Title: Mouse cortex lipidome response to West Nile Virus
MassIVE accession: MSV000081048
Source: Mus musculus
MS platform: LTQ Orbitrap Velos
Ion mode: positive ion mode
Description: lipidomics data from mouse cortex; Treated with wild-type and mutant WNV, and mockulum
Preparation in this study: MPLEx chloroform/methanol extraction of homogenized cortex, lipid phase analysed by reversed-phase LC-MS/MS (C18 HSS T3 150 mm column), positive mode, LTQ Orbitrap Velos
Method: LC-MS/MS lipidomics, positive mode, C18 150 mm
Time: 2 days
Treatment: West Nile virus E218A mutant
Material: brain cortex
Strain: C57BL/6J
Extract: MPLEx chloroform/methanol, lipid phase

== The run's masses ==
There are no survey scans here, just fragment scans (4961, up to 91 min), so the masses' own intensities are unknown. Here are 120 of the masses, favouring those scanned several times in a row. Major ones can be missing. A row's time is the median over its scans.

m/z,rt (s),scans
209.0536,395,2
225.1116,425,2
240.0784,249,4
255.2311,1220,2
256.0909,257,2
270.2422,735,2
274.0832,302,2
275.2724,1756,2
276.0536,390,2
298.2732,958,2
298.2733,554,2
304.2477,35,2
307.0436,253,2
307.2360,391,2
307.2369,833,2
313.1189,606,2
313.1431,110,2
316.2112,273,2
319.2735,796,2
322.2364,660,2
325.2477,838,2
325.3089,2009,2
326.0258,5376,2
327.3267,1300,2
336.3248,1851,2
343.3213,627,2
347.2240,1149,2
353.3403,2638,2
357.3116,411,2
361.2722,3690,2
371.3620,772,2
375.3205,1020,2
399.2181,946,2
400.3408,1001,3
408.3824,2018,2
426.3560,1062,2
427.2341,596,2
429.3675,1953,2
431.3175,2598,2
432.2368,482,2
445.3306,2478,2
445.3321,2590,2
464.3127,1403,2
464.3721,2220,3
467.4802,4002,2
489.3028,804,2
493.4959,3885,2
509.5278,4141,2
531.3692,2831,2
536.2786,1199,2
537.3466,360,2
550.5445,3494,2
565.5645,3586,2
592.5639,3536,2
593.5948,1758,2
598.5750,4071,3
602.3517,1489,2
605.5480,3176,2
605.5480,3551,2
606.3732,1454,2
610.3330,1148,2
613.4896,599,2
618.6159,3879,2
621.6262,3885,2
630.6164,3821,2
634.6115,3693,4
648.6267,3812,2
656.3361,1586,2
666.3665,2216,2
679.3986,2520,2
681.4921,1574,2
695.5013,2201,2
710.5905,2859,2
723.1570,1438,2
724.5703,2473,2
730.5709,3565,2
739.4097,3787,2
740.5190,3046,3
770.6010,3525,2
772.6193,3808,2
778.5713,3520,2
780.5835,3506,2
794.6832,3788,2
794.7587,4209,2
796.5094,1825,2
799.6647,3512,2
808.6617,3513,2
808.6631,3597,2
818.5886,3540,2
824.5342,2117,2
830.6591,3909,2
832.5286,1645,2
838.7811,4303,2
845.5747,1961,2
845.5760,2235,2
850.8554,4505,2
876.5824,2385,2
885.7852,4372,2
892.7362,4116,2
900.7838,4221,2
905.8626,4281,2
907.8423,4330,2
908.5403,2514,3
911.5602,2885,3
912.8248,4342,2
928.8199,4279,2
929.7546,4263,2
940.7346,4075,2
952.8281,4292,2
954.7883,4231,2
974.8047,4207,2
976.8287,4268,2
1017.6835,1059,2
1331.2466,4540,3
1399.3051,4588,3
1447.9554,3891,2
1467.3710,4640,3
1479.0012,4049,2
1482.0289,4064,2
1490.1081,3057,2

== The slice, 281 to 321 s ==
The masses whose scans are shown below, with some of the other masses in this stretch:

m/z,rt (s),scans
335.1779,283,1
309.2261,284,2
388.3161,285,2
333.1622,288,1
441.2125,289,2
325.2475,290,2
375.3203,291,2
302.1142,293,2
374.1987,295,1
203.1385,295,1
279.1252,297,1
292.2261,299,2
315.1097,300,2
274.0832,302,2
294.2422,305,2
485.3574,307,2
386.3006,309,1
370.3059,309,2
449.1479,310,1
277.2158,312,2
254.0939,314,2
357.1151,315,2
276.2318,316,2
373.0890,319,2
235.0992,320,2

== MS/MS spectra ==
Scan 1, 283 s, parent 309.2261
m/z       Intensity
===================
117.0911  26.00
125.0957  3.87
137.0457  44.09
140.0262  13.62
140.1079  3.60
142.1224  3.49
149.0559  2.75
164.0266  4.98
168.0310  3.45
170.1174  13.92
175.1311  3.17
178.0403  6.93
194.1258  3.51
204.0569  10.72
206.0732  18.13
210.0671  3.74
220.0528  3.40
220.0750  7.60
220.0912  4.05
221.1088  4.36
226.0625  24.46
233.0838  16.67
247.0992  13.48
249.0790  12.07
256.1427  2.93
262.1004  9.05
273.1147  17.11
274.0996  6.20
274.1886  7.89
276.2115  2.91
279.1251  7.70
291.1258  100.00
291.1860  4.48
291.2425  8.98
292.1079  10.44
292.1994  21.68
By mass alone: 117.0911 C6H13O2+.

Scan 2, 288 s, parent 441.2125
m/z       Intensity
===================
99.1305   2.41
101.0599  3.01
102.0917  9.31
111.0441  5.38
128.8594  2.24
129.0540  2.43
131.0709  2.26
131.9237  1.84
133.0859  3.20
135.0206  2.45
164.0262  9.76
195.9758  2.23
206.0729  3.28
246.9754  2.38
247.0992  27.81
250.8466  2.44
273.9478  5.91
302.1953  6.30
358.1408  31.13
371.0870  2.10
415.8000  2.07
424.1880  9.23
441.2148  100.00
Tentative composition C23H29N4O5+. A better scan would help confirm this. (p = 0.73).
Assigned peaks: m/z 101.0599 C5H9O2+; m/z 102.0917 C5H12NO+; m/z 111.0441 C6H7O2+; m/z 129.0540 C6H9O3+; m/z 131.0709 C6H11O3+; m/z 206.0729 C15H10O+•; m/z 247.0992 C17H13NO+•; m/z 358.1408 C18H20N3O5+ loss of C5H9N; m/z 424.1880 C23H26N3O5+ loss of NH3; m/z 441.2148 C23H29N4O5+ precursor

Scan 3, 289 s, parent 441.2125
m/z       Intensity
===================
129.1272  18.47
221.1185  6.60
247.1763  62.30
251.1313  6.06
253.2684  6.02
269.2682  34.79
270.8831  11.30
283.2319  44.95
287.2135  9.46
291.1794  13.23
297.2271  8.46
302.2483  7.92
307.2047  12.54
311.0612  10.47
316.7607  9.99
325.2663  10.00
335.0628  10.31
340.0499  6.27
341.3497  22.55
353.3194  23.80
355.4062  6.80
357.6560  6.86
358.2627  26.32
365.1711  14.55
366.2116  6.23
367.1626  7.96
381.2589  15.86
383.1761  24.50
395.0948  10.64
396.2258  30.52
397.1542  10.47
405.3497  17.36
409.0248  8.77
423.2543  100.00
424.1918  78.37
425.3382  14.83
Tentative composition C23H29N4O5+. A better scan would help confirm this. Much of the strong signal is not assigned to this ion.

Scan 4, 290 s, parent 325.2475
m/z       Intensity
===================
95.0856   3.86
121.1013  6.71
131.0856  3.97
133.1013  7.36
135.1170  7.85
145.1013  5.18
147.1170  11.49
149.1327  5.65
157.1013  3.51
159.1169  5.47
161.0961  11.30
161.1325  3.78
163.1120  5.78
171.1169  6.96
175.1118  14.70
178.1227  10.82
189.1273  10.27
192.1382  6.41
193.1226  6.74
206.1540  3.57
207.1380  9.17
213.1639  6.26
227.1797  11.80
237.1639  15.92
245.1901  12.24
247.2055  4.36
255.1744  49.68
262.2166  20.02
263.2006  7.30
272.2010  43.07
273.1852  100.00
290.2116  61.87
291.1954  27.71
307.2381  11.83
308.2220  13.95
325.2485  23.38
Tentative composition C18H33N2O3+. The call may need more than this one scan. (p = 0.68).
Assigned peaks: m/z 121.1013 C9H13+; m/z 133.1013 C10H13+ loss of C8H20N2O3; m/z 135.1170 C10H15+ loss of C8H18N2O3; m/z 145.1013 C11H13+; m/z 147.1170 C11H15+ loss of C7H18N2O3; m/z 149.1327 C11H17+ loss of C7H16N2O3; m/z 159.1169 C12H15+; m/z 161.0961 C11H13O+; m/z 163.1120 C11H15O+ loss of C7H18N2O2; m/z 171.1169 C13H15+; m/z 175.1118 C12H15O+; m/z 178.1227 C11H16NO+ loss of C7H17NO2; m/z 192.1382 C12H18NO+ loss of C6H15NO2; m/z 193.1226 C12H17O2+ loss of C6H16N2O; m/z 207.1380 C13H19O2+ loss of C5H14N2O; m/z 213.1639 C16H21+; m/z 227.1797 C17H23+; m/z 245.1901 C17H25O+; m/z 247.2055 C17H27O+ loss of CH6N2O2; m/z 262.2166 C17H28NO+ loss of CH5NO2; m/z 263.2006 C17H27O2+ loss of CH6N2O; m/z 272.2010 C18H26NO+ loss of 2 H2O + NH3; m/z 290.2116 C18H28NO2+ loss of H2O + NH3; m/z 307.2381 C18H31N2O2+ loss of H2O; m/z 308.2220 C18H30NO3+ loss of NH3; m/z 325.2485 C18H33N2O3+ precursor

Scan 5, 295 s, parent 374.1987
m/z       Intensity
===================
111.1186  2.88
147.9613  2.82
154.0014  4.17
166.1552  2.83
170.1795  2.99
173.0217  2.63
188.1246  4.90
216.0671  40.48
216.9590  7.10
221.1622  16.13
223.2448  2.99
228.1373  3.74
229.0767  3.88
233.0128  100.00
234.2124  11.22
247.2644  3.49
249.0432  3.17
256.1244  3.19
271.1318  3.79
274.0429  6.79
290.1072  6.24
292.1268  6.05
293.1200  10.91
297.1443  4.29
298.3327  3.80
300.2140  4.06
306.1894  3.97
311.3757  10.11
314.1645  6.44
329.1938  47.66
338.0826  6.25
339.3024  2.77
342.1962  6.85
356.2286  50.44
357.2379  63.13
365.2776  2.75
Tentative composition C21H29ClN3O+. A better scan would help confirm this. Much of the strong signal is not assigned to this ion.

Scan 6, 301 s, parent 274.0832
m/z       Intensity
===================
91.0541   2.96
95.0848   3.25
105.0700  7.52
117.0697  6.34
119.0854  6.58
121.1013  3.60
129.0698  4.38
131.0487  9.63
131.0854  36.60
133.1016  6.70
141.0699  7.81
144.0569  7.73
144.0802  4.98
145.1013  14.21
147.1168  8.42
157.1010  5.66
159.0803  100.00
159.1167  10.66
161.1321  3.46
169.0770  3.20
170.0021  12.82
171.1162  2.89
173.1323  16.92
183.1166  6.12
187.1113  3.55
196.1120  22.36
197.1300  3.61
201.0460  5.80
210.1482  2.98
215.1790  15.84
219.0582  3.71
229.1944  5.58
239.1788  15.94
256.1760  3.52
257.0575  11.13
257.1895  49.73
Neutral losses: NH3 to 257.0575. By mass alone: 141.0699 C11H9+, 133.1016 C10H13+, 131.0854 C10H11+, 119.0854 C9H11+, 117.0697 C9H9+, 105.0700 C8H9+.

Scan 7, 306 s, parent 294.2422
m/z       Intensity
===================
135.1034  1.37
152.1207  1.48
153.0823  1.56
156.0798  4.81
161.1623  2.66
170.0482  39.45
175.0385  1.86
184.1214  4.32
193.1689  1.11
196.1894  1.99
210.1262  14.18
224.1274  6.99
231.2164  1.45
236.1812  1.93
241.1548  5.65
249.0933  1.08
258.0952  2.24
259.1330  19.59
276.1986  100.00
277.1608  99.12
Composition C18H32NO2+; not identified further. A better scan would help confirm this. Much of the strong signal is not assigned to this ion.

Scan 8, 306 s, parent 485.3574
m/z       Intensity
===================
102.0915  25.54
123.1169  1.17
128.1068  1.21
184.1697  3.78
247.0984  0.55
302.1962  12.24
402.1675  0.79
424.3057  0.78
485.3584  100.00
[M+H]+ of C26H48N2O6, probably CC1(C)CC(OC(=O)CCC(=O)OC2CC(C)(C)N(CCO)C(C)(C)C2)CC(C)(C)N1CCO. (p = 0.71).
Structure candidates for C26H48N2O6 [M+H]+, most likely first: 71% CC1(C)CC(OC(=O)CCC(=O)OC2CC(C)(C)N(CCO)C(C)(C)C2)CC(C)(C)N1CCO; 4% CCON1C(C)(C)CC(OC(=O)CCC(=O)OC2CC(C)(C)N(OCC)C(C)(C)C2)CC1(C)C; 25% something else
Assigned peaks: m/z 102.0915 C5H12NO+; m/z 123.1169 C9H15+; m/z 128.1068 C7H14NO+; m/z 184.1697 C11H22NO+ from *C1CC(C)(C)N(CCO)C(C)(C)C1; m/z 302.1962 C15H28NO5+ from *OC(=O)CCC(=O)OC1CC(C)(C)N(CCO)C(C)(C)C1; m/z 485.3584 C26H49N2O6+ precursor

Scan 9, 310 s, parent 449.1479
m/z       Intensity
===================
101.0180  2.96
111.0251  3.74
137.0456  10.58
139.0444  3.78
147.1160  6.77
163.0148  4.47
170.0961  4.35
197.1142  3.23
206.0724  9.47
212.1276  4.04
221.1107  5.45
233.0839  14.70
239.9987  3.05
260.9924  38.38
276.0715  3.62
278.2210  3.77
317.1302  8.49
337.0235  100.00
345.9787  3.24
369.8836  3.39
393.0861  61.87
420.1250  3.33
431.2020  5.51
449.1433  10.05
Neutral losses: C4H8 to 393.0861. By mass alone: 147.1160 C11H15+.

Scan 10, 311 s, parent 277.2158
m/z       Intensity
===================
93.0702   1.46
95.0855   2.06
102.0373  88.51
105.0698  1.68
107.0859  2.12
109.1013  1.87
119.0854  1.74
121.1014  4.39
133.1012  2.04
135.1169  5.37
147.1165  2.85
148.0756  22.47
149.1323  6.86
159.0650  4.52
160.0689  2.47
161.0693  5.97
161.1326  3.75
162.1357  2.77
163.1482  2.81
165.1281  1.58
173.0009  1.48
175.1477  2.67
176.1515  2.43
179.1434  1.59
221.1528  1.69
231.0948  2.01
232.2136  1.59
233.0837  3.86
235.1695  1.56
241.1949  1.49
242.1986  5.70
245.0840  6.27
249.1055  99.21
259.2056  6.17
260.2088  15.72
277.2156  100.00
By mass alone: 149.1323 C11H17+, 135.1169 C10H15+.

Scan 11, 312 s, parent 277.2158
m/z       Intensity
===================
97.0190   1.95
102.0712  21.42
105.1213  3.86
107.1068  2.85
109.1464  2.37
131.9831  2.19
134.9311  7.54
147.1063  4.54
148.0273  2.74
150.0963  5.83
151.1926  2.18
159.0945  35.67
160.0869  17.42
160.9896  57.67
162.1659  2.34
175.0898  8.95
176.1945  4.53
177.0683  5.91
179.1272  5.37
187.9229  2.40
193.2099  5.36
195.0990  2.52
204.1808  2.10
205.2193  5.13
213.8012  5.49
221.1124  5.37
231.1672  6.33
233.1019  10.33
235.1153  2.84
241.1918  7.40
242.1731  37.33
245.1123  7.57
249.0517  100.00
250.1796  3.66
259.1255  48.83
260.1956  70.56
Tentative composition C18H29O2+. A better scan would help confirm this. Much of the strong signal is not assigned to this ion.

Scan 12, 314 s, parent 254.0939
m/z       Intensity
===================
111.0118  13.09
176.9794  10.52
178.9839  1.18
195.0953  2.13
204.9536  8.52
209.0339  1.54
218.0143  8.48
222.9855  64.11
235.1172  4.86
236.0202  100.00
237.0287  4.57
Composition C13H17ClNO2+; not identified further. A better scan would help confirm this. Much of the strong signal is not assigned to this ion.

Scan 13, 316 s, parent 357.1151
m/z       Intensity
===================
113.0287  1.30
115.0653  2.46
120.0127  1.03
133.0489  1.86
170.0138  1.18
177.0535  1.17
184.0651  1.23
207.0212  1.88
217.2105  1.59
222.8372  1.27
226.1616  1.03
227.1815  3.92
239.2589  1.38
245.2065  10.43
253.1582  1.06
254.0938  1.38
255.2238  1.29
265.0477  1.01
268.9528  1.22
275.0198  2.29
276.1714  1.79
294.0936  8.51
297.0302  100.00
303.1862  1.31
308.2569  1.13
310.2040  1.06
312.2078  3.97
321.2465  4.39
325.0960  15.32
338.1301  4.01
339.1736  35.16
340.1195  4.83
Composition C14H22NaO9+; not identified further. A better scan would help confirm this. Much of the strong signal is not assigned to this ion.

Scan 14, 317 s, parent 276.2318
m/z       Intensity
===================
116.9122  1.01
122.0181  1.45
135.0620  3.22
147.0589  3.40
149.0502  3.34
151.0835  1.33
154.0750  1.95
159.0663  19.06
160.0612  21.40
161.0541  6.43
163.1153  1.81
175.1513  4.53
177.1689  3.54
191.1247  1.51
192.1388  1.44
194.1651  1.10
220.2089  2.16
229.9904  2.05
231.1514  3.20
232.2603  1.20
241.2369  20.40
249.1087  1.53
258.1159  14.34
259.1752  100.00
Composition C18H30NO+; not identified further. A better scan would help confirm this. Much of the strong signal is not assigned to this ion.

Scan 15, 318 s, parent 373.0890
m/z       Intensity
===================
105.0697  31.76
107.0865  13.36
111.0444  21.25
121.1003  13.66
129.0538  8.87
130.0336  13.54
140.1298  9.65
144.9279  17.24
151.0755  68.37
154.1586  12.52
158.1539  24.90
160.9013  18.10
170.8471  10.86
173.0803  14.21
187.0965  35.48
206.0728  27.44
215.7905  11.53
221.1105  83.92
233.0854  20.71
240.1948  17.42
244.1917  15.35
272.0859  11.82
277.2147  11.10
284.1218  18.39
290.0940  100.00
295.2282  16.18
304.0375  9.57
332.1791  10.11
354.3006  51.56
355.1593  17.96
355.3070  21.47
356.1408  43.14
By mass alone: 158.1539 C9H20NO+, 154.1586 C10H20N+, 111.0444 C6H7O2+, 105.0697 C8H9+.

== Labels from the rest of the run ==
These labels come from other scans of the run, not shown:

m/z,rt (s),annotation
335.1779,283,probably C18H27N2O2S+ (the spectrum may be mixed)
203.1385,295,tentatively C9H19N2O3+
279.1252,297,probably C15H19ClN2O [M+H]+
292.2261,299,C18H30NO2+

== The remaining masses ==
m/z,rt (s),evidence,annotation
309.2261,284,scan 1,not assigned
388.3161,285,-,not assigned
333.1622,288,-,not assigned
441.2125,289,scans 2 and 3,tentatively C23H29N4O5+
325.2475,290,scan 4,tentatively C18H33N2O3+
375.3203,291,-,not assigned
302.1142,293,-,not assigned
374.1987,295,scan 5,tentatively C21H29ClN3O+ (the spectrum may be mixed)
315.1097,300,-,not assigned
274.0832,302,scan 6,not assigned
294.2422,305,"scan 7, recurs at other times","probably C18H32NO2+ (the spectrum may be mixed) (perhaps background, or a peak's tail)"
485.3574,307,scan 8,"likely CC1(C)CC(OC(=O)CCC(=O)OC2CC(C)(C)N(CCO)C(C)(C)C2)CC(C)(C)N1CCO, C26H48N2O6 [M+H]+, usually a lab contaminant"
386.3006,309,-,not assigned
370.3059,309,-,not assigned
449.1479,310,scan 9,not assigned
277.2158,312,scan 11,tentatively C18H29O2+ (the spectrum may be mixed)
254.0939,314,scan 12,probably C13H17ClNO2+ (the spectrum may be mixed)
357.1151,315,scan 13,probably C14H22NaO9+ (the spectrum may be mixed)
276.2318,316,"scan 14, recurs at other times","probably C18H30NO+ (the spectrum may be mixed) (perhaps background, or a peak's tail)"
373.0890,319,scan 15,not assigned
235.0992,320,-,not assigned